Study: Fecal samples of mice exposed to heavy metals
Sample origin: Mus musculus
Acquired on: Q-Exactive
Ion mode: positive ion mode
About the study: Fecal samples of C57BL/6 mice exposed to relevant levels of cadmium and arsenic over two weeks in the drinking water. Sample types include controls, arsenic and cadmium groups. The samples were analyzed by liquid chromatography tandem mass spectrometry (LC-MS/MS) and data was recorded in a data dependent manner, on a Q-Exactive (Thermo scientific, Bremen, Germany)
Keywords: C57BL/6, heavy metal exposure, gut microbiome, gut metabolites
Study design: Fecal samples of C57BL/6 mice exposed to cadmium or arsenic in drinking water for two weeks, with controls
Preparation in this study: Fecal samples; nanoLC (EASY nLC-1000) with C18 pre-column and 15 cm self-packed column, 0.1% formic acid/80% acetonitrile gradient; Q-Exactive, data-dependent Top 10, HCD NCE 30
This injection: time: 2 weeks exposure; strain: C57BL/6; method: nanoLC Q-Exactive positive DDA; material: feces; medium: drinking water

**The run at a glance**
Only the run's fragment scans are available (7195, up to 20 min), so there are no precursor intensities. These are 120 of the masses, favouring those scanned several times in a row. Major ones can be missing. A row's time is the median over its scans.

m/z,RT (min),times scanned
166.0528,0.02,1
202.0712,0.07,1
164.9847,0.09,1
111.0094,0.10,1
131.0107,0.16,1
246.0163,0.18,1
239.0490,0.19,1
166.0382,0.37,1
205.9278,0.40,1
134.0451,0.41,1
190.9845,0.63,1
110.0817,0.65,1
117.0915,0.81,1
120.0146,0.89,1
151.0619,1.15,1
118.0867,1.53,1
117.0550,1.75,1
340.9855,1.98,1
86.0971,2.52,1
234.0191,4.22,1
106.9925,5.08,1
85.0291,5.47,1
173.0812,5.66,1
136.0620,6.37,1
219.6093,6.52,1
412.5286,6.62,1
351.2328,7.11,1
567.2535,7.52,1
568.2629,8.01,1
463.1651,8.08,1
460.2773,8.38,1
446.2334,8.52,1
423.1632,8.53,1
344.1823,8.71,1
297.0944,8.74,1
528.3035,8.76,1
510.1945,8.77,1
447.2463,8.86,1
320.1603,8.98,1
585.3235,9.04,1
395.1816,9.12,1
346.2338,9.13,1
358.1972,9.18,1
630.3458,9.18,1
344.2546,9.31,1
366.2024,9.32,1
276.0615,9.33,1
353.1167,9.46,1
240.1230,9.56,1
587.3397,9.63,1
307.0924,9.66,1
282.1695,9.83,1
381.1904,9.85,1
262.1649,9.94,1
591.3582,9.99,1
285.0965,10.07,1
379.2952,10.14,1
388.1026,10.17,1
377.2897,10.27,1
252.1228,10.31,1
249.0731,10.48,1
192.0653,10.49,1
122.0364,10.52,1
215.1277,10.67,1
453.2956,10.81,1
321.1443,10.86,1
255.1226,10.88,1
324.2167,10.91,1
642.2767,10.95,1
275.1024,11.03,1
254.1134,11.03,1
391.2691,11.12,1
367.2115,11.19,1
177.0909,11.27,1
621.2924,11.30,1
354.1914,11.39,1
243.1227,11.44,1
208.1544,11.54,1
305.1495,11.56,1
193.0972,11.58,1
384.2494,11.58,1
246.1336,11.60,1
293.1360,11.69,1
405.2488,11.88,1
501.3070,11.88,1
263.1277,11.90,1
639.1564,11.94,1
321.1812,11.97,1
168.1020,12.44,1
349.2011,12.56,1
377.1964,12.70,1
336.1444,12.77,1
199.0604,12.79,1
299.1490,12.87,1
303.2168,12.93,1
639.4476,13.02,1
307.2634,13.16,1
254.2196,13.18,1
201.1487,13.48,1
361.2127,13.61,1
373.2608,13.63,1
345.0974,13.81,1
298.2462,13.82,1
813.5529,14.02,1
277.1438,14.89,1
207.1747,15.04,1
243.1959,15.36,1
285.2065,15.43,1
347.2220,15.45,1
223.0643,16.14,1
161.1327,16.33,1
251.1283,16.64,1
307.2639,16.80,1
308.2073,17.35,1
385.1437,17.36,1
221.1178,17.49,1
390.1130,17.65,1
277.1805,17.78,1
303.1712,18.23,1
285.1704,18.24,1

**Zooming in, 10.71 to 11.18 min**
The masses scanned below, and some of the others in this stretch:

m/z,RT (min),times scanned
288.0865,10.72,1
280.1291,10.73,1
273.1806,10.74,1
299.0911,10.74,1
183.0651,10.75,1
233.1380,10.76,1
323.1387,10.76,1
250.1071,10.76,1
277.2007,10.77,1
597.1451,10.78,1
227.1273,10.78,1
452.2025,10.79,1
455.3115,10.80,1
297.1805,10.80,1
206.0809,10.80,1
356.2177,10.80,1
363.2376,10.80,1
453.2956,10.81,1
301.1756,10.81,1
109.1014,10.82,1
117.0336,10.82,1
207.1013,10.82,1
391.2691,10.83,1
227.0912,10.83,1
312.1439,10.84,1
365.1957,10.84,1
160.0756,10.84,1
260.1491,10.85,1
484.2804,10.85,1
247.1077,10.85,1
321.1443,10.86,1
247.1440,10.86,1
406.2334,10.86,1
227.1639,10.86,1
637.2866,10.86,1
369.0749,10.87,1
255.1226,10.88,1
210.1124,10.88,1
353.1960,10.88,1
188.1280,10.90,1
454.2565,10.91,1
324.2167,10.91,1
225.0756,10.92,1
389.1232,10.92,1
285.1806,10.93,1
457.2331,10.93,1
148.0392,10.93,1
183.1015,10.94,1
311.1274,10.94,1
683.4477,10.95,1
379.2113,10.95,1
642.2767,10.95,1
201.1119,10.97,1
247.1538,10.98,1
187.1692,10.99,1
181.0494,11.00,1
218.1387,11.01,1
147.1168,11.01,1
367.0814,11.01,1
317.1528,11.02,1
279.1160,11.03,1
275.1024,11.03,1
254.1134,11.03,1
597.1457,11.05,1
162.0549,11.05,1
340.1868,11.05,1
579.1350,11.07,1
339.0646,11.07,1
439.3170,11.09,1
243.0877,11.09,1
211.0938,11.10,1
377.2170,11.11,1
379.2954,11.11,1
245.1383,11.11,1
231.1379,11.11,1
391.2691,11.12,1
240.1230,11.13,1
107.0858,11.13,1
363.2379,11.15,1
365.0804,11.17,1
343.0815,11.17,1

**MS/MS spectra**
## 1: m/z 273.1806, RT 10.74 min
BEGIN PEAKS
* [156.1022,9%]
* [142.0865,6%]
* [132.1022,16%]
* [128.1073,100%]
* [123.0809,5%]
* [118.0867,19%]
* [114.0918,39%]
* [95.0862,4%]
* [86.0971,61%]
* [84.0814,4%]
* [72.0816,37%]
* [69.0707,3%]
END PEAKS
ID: Ion C13H25N2O4+, likely [M+H]+ of C13H24N2O4; structure open. Estimated probability 0.96. Class: Carboxylic acids and derivatives.
Peaks: 72.0816 C4H10N+; 86.0971 C5H12N+; 114.0918 C6H12NO+; 118.0867 C5H12NO2+; 123.0809 C8H11O+; 128.1073 C7H14NO+; 132.1022 C6H14NO2+; 142.0865 C7H12NO2+; 156.1022 C8H14NO2+

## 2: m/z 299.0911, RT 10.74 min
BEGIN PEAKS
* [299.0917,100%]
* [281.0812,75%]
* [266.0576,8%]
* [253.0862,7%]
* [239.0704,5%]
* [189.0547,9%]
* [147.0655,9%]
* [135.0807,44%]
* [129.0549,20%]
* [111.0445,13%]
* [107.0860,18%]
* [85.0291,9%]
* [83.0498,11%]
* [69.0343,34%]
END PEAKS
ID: Tentative composition C17H15O5+. Estimated probability 0.81.
Peaks: 69.0343 C4H5O+; 83.0498 C5H7O+; 85.0291 C4H5O2+; 111.0445 C6H7O2+; 129.0549 C6H9O3+; 135.0807 C9H11O+; 189.0547 C11H9O3+; 239.0704 C15H11O3+ (C2H4O2 lost); 253.0862 C16H13O3+ (CH2O2 lost); 266.0576 C16H10O4+•; 281.0812 C17H13O4+ (H2O lost); 299.0917 C17H15O5+ (precursor)

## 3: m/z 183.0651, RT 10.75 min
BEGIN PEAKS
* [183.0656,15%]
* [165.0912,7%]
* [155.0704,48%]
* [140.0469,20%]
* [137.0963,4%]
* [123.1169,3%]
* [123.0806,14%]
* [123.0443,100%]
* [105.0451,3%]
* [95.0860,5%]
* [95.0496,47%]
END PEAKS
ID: Ion C9H11O4+, likely [M+H]+ of C9H10O4; structure open. Estimated probability 0.96.
Peaks: 95.0496 C6H7O+ (C3H4O3 lost); 95.0860 C7H11+ (C2O4 lost); 123.0443 C7H7O2+ (C2H4O2 lost); 140.0469 C7H8O3+•; 155.0704 C8H11O3+ (CO lost); 183.0656 C9H11O4+ (precursor)
Structure candidates for C9H10O4 [M+H]+, most likely first: Syringaldehyde, COc1cc(C=O)cc(OC)c1O: 0.28; 5-hydroxy-2,4-dimethoxybenzaldehyde, COc1cc(OC)c(C=O)cc1O: 0.03; 4-hydroxy-2,5-dimethoxybenzaldehyde, COc1cc(C=O)c(OC)cc1O: 0.03; not listed: 0.66

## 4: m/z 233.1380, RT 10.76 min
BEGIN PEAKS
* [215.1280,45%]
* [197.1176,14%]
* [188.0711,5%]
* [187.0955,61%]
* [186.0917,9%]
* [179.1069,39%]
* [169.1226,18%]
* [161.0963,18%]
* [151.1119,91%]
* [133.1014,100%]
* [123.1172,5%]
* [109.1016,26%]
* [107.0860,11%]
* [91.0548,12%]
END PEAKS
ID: Ion C11H21O5+, likely [M+H]+ of C11H20O5; structure open. Estimated probability 0.98.
Peaks: 91.0548 C7H7+; 107.0860 C8H11+; 109.1016 C8H13+; 123.1172 C9H15+; 133.1014 C10H13+; 151.1119 C10H15O+; 161.0963 C11H13O+; 169.1226 C10H17O2+ (CH2O2 + H2O lost); 179.1069 C11H15O2+ (3 H2O lost); 197.1176 C11H17O3+ (2 H2O lost); 215.1280 C11H19O4+ (H2O lost)
Structure candidates for C11H20O5 [M+H]+, most likely first: 3-hydroxyundecanedioic acid, O=C(O)CCCCCCCC(O)CC(=O)O: 0.45; not listed: 0.55

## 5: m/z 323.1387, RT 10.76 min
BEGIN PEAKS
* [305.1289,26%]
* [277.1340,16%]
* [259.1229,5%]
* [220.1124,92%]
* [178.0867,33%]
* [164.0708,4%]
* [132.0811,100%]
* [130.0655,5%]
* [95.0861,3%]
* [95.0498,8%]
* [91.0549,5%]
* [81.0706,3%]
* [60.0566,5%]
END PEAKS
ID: Ion C19H19N2O3+, likely [M+H]+ of C19H18N2O3; structure open. Estimated probability 0.90.
Peaks: 91.0549 C7H7+; 95.0498 C6H7O+; 130.0655 C9H8N+; 132.0811 C9H10N+; 164.0708 C9H10NO2+; 178.0867 C10H12NO2+; 220.1124 C16H14N+; 259.1229 C18H15N2+ (CH2O2 + H2O lost); 277.1340 C18H17N2O+ (CH2O2 lost); 305.1289 C19H17N2O2+ (H2O lost)
Structure candidates for C19H18N2O3 [M+H]+, most likely first: O=C(CNC(Cc1ccccc1)C(=O)O)c1c[nH]c2ccccc12 (in silico): 0.19; not listed: 0.81

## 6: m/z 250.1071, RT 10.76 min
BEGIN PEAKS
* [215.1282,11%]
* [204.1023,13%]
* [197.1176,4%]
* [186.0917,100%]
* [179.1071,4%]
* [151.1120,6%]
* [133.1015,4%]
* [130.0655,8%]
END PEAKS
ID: Tentative composition C13H16NO4+. Estimated probability 0.71.
Peaks: 130.0655 C9H8N+; 133.1015 C10H13+; 151.1120 C10H15O+ (C3HNO3 lost); 186.0917 C12H12NO+ (CH2O2 + H2O lost); 204.1023 C12H14NO2+ (CH2O2 lost)

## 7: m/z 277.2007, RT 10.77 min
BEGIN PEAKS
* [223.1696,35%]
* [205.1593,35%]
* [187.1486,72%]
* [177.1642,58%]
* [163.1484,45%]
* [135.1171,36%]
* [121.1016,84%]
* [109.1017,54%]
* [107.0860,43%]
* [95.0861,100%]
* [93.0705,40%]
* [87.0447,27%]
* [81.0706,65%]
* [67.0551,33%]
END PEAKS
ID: Ion C14H29O5+, likely [M+H]+ of C14H28O5; structure open. Estimated probability 1.00.
Peaks: 67.0551 C5H7+; 81.0706 C6H9+; 87.0447 C4H7O2+; 93.0705 C7H9+; 95.0861 C7H11+; 107.0860 C8H11+; 109.1017 C8H13+; 121.1016 C9H13+; 135.1171 C10H15+; 163.1484 C12H19+; 177.1642 C13H21+; 187.1486 C14H19+; 205.1593 C14H21O+; 223.1696 C14H23O2+ (3 H2O lost)

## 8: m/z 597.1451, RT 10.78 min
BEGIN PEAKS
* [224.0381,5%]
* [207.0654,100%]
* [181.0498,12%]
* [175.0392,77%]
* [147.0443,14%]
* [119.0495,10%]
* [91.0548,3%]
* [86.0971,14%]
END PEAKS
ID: Low-mass fragments fit 86.0971 C5H12N+. Formula candidates: C20H30N4O15P+ 0.09. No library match.

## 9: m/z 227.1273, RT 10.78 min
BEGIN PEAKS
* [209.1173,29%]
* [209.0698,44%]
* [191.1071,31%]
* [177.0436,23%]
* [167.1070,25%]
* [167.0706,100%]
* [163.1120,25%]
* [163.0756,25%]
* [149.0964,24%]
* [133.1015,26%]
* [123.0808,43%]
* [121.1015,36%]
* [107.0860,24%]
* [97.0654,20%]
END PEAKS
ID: Ion C12H19O4+, likely [M+H]+ of C12H18O4; structure open. Estimated probability 0.85.
Peaks: 97.0654 C6H9O+; 107.0860 C8H11+; 121.1015 C9H13+; 123.0808 C8H11O+; 133.1015 C10H13+ (C2H6O4 lost); 149.0964 C10H13O+ (C2H6O3 lost); 163.0756 C10H11O2+; 163.1120 C11H15O+ (CH2O2 + H2O lost); 167.0706 C9H11O3+ (C3H8O lost); 167.1070 C10H15O2+ (C2H4O2 lost); 191.1071 C12H15O2+ (2 H2O lost); 209.1173 C12H17O3+ (H2O lost)

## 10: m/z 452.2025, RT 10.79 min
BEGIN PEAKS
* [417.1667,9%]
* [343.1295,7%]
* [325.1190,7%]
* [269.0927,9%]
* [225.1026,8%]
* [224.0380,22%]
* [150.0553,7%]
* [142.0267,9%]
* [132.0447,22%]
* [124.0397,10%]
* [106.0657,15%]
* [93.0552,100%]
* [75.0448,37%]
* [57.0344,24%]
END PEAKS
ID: Ion C21H30N3O8+, likely [M+NH4]+ of C21H26N2O8; structure open. Estimated probability 0.93.
Peaks: 57.0344 C3H5O+; 75.0448 C3H7O2+; 93.0552 C3H9O3+; 106.0657 C7H8N+; 124.0397 C6H6NO2+; 132.0447 C8H6NO+; 150.0553 C8H8NO2+; 225.1026 C14H13N2O+; 325.1190 C18H17N2O4+; 343.1295 C18H19N2O5+; 417.1667 C21H25N2O7+ (H2O + NH3 lost)
Structure candidates for C21H26N2O8 [M+NH4]+, most likely first: O=C(Nc1ccc(Cc2ccc(NC(=O)OCC(O)CO)cc2)cc1)OCC(O)CO (in silico): 0.21; O=C(Nc1ccc(Cc2ccc(NC(=O)OC(CO)CO)cc2)cc1)OC(CO)CO: 0.06; not listed: 0.73

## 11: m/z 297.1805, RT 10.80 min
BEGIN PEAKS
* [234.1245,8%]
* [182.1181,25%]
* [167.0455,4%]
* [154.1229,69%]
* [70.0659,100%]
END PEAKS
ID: Ion C15H25N2O4+, likely [M+H]+ of C15H24N2O4; structure open. Estimated probability 0.93.
Peaks: 70.0659 C4H8N+; 154.1229 C9H16NO+; 167.0455 C7H7N2O3+; 182.1181 C10H16NO2+

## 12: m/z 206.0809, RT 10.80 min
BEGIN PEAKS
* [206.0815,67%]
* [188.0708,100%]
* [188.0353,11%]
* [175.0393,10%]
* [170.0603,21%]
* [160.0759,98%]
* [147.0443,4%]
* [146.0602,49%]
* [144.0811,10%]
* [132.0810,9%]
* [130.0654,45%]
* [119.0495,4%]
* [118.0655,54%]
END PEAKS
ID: C11H11NO3, seen as [M+H]+. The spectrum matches Indolelactic acid, O=C(O)C(O)Cc1c[nH]c2ccccc12 (MSI level 2).
Peaks: 118.0655 C8H8N+ (C3H4O3 lost); 130.0654 C9H8N+ indolylmethyl (quinolinium); 132.0810 C9H10N+ (C2H2O3 lost); 144.0811 C10H10N+ (CH2O3 lost); 146.0602 C9H8NO+ (C2H4O2 lost); 160.0759 C10H10NO+ (CH2O2 lost); 170.0603 C11H8NO+ (2 H2O lost); 188.0708 C11H10NO2+ (H2O lost); 206.0815 C11H12NO3+ (precursor)

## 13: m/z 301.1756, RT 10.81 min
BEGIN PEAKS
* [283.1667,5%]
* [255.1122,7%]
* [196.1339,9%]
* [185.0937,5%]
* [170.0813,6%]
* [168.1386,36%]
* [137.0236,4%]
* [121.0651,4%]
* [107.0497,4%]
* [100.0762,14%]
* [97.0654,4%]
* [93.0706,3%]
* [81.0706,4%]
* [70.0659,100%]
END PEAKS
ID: Ion C14H25N2O5+, likely [M+H]+ of C14H24N2O5; structure open. Estimated probability 0.79. Class: Carboxylic acids and derivatives.
Peaks: 70.0659 C4H8N+; 97.0654 C6H9O+; 100.0762 C5H10NO+; 121.0651 C8H9O+; 168.1386 C10H18NO+; 170.0813 C8H12NO3+; 185.0937 C8H13N2O3+; 196.1339 C11H18NO2+; 283.1667 C14H23N2O4+ (H2O lost)

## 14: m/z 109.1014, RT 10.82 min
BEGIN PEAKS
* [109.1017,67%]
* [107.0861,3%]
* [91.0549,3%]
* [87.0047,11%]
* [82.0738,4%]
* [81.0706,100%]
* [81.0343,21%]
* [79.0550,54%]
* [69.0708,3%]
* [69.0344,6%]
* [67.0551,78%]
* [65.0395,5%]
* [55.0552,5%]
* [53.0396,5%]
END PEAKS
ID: Ion formula C8H13+; adduct and structure open. Estimated probability 1.00.
Peaks: 53.0396 C4H5+ (C4H8 lost); 55.0552 C4H7+ (C4H6 lost); 65.0395 C5H5+ (C3H8 lost); 67.0551 C5H7+ (C3H6 lost); 79.0550 C6H7+ (C2H6 lost); 81.0706 C6H9+ (C2H4 lost); 109.1017 C8H13+ (precursor)

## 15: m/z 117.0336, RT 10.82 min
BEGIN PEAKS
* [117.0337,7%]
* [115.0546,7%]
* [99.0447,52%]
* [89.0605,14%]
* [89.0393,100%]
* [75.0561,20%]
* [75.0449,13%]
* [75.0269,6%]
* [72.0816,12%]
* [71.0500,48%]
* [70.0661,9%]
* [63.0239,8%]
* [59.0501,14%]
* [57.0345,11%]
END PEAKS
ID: Tentative composition C8H5O+. Some main peaks are unassigned, so the spectrum may be mixed.

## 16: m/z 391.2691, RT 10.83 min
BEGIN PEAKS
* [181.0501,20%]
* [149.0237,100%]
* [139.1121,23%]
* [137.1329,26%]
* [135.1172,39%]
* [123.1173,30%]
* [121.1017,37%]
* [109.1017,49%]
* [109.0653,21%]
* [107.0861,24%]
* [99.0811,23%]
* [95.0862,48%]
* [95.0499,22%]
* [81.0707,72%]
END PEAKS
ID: Low-mass fragments fit 137.1329 C10H17+, 135.1172 C10H15+, 123.1173 C9H15+, 121.1017 C9H13+, 109.1017 C8H13+, 107.0861 C8H11+, 95.0862 C7H11+, 95.0499 C6H7O+, 81.0707 C6H9+. No formula scored well. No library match.

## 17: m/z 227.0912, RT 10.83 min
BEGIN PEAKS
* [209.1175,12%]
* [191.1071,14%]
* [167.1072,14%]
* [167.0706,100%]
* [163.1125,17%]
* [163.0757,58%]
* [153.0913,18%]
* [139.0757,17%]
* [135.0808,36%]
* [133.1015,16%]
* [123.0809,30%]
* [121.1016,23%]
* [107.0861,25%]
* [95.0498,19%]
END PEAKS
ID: Ion formula C11H15O5+; adduct and structure open. Estimated probability 1.00.
Peaks: 95.0498 C6H7O+; 107.0861 C8H11+; 121.1016 C9H13+; 123.0809 C8H11O+; 135.0808 C9H11O+ (C2H4O4 lost); 139.0757 C8H11O2+ (C3H4O3 lost); 153.0913 C9H13O2+ (C2H2O3 lost); 163.0757 C10H11O2+ (CH2O2 + H2O lost); 167.0706 C9H11O3+ (C2H4O2 lost)

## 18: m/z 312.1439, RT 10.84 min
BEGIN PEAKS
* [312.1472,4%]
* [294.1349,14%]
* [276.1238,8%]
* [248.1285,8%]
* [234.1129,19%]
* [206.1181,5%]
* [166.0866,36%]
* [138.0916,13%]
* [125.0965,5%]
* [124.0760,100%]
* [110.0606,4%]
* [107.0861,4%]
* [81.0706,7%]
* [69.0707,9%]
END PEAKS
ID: Ion formula C15H22NO6+; adduct and structure open. Estimated probability 0.99.
Peaks: 69.0707 C5H9+; 81.0706 C6H9+; 107.0861 C8H11+; 124.0760 C7H10NO+; 125.0965 C8H13O+; 138.0916 C8H12NO+; 166.0866 C9H12NO2+; 206.1181 C12H16NO2+; 234.1129 C13H16NO3+ (C2H6O3 lost); 248.1285 C14H18NO3+ (CH2O2 + H2O lost); 276.1238 C15H18NO4+ (2 H2O lost); 294.1349 C15H20NO5+ (H2O lost); 312.1472 C15H22NO6+ (precursor)

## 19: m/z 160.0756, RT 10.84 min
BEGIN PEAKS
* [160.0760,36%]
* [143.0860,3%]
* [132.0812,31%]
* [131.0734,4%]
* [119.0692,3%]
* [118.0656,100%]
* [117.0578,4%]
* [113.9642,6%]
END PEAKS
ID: Ion formula C10H10NO+; adduct and structure open. May be an in-source fragment. Estimated probability 1.00.
Peaks: 118.0656 C8H8N+ (C2H2O lost); 132.0812 C9H10N+ (CO lost); 160.0760 C10H10NO+ (precursor)

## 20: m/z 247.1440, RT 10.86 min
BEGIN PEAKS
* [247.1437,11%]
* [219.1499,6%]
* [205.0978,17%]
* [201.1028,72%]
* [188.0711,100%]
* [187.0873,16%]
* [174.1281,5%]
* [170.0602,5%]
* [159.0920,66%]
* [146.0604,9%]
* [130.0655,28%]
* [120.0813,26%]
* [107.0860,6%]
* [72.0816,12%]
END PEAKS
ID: Tentative composition C14H19N2O2+. Estimated probability 0.85.
Peaks: 72.0816 C4H10N+; 107.0860 C8H11+; 120.0813 C8H10N+; 130.0655 C9H8N+; 146.0604 C9H8NO+; 159.0920 C10H11N2+ (C4H8O2 lost); 170.0602 C11H8NO+; 174.1281 C12H16N+ (C2H3NO2 lost); 187.0873 C11H11N2O+ (C3H8O lost); 188.0711 C11H10NO2+ (C3H9N lost); 201.1028 C12H13N2O+ (C2H6O lost); 205.0978 C11H13N2O2+ (C3H6 lost); 219.1499 C13H19N2O+ (CO lost); 247.1437 C14H19N2O2+ (precursor)

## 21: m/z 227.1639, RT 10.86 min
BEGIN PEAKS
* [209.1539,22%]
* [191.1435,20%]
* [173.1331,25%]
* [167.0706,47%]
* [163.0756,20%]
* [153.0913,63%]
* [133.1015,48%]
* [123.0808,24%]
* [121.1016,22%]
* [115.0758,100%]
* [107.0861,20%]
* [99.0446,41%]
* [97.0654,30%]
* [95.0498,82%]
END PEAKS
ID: Ion C13H23O3+, likely [M+H]+ of C13H22O3; structure open. Estimated probability 0.89.
Peaks: 95.0498 C6H7O+; 97.0654 C6H9O+; 99.0446 C5H7O2+; 107.0861 C8H11+; 115.0758 C6H11O2+; 121.1016 C9H13+; 123.0808 C8H11O+; 133.1015 C10H13+; 153.0913 C9H13O2+ (C4H10O lost); 173.1331 C13H17+ (3 H2O lost); 191.1435 C13H19O+ (2 H2O lost); 209.1539 C13H21O2+ (H2O lost)

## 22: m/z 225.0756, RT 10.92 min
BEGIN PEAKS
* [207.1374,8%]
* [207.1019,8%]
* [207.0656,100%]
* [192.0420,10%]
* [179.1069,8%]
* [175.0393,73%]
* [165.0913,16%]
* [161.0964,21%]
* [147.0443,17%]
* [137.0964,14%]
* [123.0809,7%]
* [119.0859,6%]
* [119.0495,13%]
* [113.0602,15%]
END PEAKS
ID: C11H12O5, [M+H]+: Sinapic acid or an isomer (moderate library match). O(C)c1cc(C=CC(=O)O)cc(OC)c1O.
Peaks: 119.0495 C8H7O+; 147.0443 C9H7O2+ (C2H6O3 lost); 175.0393 C10H7O3+; 192.0420 C10H8O4+•; 207.0656 C11H11O4+ (H2O lost)

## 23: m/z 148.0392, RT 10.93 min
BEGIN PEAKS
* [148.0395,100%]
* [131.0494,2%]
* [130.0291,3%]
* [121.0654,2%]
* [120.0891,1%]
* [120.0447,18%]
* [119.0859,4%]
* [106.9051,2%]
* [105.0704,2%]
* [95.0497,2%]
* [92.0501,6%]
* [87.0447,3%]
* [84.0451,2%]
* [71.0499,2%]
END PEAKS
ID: Ion formula C8H6NO2+; adduct and structure open. Estimated probability 0.94.
Peaks: 92.0501 C6H6N+ (C2O2 lost); 120.0447 C7H6NO+ (CO lost); 148.0395 C8H6NO2+ (precursor)

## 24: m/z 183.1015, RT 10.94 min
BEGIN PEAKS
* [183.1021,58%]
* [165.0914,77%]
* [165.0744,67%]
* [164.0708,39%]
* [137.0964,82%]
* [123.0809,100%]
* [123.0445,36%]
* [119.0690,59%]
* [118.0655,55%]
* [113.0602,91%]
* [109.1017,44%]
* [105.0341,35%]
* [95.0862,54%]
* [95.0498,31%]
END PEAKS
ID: Ion C10H15O3+, likely [M+H]+ of C10H14O3; structure open. Estimated probability 0.83.
Peaks: 95.0498 C6H7O+ (C4H8O2 lost); 95.0862 C7H11+ (C3H4O3 lost); 105.0341 C7H5O+; 109.1017 C8H13+ (C2H2O3 lost); 113.0602 C6H9O2+ (C4H6O lost); 123.0445 C7H7O2+ (C3H8O lost); 123.0809 C8H11O+ (C2H4O2 lost); 137.0964 C9H13O+ (CH2O2 lost); 165.0914 C10H13O2+ (H2O lost); 183.1021 C10H15O3+ (precursor)

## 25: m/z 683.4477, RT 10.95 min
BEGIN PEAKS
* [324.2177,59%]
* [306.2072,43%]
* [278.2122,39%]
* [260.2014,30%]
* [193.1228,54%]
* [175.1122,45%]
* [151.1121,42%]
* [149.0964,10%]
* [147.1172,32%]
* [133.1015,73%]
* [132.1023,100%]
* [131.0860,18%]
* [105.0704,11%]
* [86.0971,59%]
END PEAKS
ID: Ion formula C36H63N2O10+; adduct and structure open. Estimated probability 0.99.
Peaks: 86.0971 C5H12N+; 105.0704 C8H9+; 131.0860 C10H11+; 132.1023 C6H14NO2+; 133.1015 C10H13+; 147.1172 C11H15+; 149.0964 C10H13O+; 151.1121 C10H15O+; 175.1122 C12H15O+; 193.1228 C12H17O2+; 260.2014 C17H26NO+; 278.2122 C17H28NO2+; 306.2072 C18H28NO3+; 324.2177 C18H30NO4+

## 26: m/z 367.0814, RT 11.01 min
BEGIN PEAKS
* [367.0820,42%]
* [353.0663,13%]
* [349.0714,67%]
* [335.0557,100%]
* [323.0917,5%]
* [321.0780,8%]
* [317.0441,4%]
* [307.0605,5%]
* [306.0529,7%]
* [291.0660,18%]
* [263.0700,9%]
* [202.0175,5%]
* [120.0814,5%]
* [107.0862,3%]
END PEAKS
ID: Ion C20H15O7+, likely [M+H]+ of C20H14O7; structure open. Estimated probability 0.86.
Peaks: 263.0700 C17H11O3+; 291.0660 C18H11O4+ (C2H4O3 lost); 307.0605 C18H11O5+ (C2H4O2 lost); 321.0780 C19H13O5+ (CH2O2 lost); 323.0917 C19H15O5+ (CO2 lost); 335.0557 C19H11O6+ (CH4O lost); 349.0714 C20H13O6+ (H2O lost); 353.0663 C19H13O7+ (CH2 lost); 367.0820 C20H15O7+ (precursor)

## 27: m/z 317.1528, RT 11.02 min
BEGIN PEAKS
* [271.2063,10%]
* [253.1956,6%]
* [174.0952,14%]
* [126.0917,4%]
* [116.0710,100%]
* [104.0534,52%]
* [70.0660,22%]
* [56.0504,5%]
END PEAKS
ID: Ion C14H25N2O4S+, likely [M+H]+ of C14H24N2O4S; structure open. Estimated probability 0.95.
Peaks: 56.0504 C3H6N+; 70.0660 C4H8N+; 104.0534 C4H10NS+; 116.0710 C5H10NO2+; 174.0952 C8H16NOS+

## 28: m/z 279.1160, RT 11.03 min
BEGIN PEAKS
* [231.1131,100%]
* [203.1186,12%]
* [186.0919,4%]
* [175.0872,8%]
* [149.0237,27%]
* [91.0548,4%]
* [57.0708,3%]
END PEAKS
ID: Ion C14H19N2O2S+, likely [M+H]+ of C14H18N2O2S; structure open. Estimated probability 0.95.
Peaks: 175.0872 C10H11N2O+; 203.1186 C12H15N2O+ (C2H4OS lost); 231.1131 C13H15N2O2+ (CH4S lost)
Structure candidates for C14H18N2O2S [M+H]+, most likely first: 3-benzyl-6-(2-methylsulfanylethyl)piperazine-2,5-dione, CSCCC1NC(=O)C(Cc2ccccc2)NC1=O (in silico): 0.20; not listed: 0.80

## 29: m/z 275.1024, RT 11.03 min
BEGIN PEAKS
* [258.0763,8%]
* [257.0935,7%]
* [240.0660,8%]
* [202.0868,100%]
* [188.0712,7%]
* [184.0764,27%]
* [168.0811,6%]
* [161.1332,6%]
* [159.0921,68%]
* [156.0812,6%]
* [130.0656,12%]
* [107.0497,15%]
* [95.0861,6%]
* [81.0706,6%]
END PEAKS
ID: Ion C14H15N2O4+, likely [M+H]+ of C14H14N2O4; structure open. Estimated probability 0.95.
Peaks: 81.0706 C6H9+; 95.0861 C7H11+; 107.0497 C7H7O+; 130.0656 C9H8N+; 156.0812 C11H10N+; 159.0921 C10H11N2+; 168.0811 C12H10N+; 184.0764 C12H10NO+ (C2H5NO3 lost); 188.0712 C11H10NO2+ (C3H5NO2 lost); 202.0868 C12H12NO2+ (C2H3NO2 lost); 240.0660 C14H10NO3+ (H2O + NH3 lost); 257.0935 C14H13N2O3+ (H2O lost); 258.0763 C14H12NO4+ (NH3 lost)
Structure candidates for C14H14N2O4 [M+H]+, most likely first: CC1(C(=O)O)NC(C(=O)O)Cc2c1[nH]c1ccccc21: 0.31; O=C(O)CC1NC(C(=O)O)Cc2c1[nH]c1ccccc21 (in silico): 0.09; 3-(1H-indol-3-yl)-2-(2-oxopropanoylamino)propanoic acid, CC(=O)C(=O)NC(Cc1c[nH]c2ccccc12)C(=O)O (in silico): 0.03; not listed: 0.57

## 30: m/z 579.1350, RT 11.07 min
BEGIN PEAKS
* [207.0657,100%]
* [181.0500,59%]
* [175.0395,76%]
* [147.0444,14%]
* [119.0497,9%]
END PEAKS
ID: Ion formula C26H27O15+; adduct and structure open. Estimated probability 0.98.
Peaks: 119.0497 C8H7O+; 147.0444 C9H7O2+; 175.0395 C10H7O3+; 181.0500 C9H9O4+; 207.0657 C11H11O4+

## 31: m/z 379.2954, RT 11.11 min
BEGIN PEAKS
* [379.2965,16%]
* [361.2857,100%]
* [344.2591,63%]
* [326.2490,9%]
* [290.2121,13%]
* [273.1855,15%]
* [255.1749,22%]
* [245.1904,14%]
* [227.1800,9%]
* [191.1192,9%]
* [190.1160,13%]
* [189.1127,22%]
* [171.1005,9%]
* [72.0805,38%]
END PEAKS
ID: Ion C22H39N2O3+, likely [M+H]+ of C22H38N2O3; structure open. Estimated probability 0.85.
Peaks: 72.0805 C4H10N+; 191.1192 C11H15N2O+; 245.1904 C17H25O+; 290.2121 C18H28NO2+ (C4H11NO lost); 326.2490 C22H32NO+ (2 H2O + NH3 lost); 344.2591 C22H34NO2+ (H2O + NH3 lost); 361.2857 C22H37N2O2+ (H2O lost); 379.2965 C22H39N2O3+ (precursor)

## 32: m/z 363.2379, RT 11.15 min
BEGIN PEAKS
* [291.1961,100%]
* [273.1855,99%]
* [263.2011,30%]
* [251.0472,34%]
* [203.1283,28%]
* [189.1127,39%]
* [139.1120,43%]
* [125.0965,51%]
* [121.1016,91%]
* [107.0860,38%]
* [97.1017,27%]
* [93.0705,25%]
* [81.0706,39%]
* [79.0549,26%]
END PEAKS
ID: Ion C18H35O7+, likely [M+H]+ of C18H34O7; structure open. Estimated probability 0.98.
Peaks: 79.0549 C6H7+; 81.0706 C6H9+; 93.0705 C7H9+; 97.1017 C7H13+; 107.0860 C8H11+; 121.1016 C9H13+; 125.0965 C8H13O+; 139.1120 C9H15O+; 189.1127 C9H17O4+; 203.1283 C10H19O4+; 263.2011 C17H27O2+; 273.1855 C18H25O2+; 291.1961 C18H27O3+

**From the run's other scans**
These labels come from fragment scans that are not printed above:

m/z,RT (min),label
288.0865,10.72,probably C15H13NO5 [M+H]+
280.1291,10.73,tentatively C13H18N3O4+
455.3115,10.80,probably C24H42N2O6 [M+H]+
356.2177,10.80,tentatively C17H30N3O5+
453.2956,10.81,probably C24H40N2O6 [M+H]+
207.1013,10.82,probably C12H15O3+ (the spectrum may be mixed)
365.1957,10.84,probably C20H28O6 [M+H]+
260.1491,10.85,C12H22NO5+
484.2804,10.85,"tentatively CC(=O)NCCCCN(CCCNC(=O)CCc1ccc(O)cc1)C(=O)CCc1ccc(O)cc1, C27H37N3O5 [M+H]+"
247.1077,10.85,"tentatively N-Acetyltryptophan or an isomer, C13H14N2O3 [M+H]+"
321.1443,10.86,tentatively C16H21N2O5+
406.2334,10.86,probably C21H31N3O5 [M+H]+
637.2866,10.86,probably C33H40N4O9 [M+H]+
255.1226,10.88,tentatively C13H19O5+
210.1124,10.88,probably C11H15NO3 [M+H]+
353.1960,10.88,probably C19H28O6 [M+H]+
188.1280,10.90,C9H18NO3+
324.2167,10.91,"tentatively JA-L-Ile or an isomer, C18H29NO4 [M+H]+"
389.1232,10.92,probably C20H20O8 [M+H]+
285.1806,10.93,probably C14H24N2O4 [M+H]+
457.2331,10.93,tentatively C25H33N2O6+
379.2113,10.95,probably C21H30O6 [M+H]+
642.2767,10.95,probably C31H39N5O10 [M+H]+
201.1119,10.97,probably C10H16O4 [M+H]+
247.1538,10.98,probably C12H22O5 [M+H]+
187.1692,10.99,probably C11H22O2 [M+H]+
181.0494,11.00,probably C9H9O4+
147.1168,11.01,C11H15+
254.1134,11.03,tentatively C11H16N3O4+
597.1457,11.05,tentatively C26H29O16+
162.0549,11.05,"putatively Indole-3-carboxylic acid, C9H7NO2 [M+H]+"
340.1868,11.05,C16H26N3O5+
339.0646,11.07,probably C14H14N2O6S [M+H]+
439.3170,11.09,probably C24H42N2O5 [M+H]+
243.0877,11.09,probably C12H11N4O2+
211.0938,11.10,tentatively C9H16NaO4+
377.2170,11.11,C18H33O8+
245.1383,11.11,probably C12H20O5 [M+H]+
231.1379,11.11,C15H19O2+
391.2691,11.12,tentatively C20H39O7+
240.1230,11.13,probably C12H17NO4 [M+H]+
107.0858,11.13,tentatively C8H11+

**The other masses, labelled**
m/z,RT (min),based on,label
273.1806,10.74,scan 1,probably C13H24N2O4 [M+H]+
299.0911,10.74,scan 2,tentatively C17H15O5+
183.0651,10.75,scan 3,probably C9H10O4 [M+H]+
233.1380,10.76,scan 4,probably C11H20O5 [M+H]+
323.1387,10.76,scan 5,probably C19H18N2O3 [M+H]+
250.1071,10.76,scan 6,tentatively C13H16NO4+
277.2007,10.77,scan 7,probably C14H28O5 [M+H]+
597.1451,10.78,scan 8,unassigned
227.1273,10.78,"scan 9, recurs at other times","probably C12H18O4 [M+H]+ (perhaps background, or a peak's tail)"
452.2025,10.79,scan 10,probably C21H26N2O8 [M+NH4]+
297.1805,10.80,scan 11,probably C15H24N2O4 [M+H]+
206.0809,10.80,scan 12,"putatively Indolelactic acid, C11H11NO3 [M+H]+"
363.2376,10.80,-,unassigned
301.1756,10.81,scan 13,probably C14H24N2O5 [M+H]+
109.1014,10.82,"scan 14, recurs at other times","C8H13+ (perhaps background, or a peak's tail)"
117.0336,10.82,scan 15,tentatively C8H5O+ (the spectrum may be mixed)
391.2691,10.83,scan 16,unassigned
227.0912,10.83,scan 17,C11H15O5+
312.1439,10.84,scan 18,C15H22NO6+
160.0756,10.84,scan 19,C10H10NO+
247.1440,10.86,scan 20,tentatively C14H19N2O2+
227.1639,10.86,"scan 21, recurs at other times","probably C13H22O3 [M+H]+ (perhaps background, or a peak's tail)"
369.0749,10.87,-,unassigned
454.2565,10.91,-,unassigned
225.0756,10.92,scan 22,"tentatively Sinapic acid or an isomer, C11H12O5 [M+H]+"
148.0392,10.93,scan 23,C8H6NO2+
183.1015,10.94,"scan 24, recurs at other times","probably C10H14O3 [M+H]+ (perhaps background, or a peak's tail)"
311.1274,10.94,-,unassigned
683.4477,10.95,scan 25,C36H63N2O10+
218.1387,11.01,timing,probably [M+NH4]+ of the molecule that gives 201.1119 (C10H16O4)
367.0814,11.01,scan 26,probably C20H14O7 [M+H]+
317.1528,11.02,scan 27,probably C14H24N2O4S [M+H]+
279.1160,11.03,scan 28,probably C14H18N2O2S [M+H]+
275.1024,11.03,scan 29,probably C14H14N2O4 [M+H]+
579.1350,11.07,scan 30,C26H27O15+
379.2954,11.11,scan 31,probably C22H38N2O3 [M+H]+
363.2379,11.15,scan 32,probably C18H34O7 [M+H]+
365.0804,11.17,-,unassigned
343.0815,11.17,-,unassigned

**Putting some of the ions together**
- At 10.97 min, 2 masses probably come from one molecule, C10H16O4: 201.1119 [M+H]+ and 218.1387 [M+NH4]+.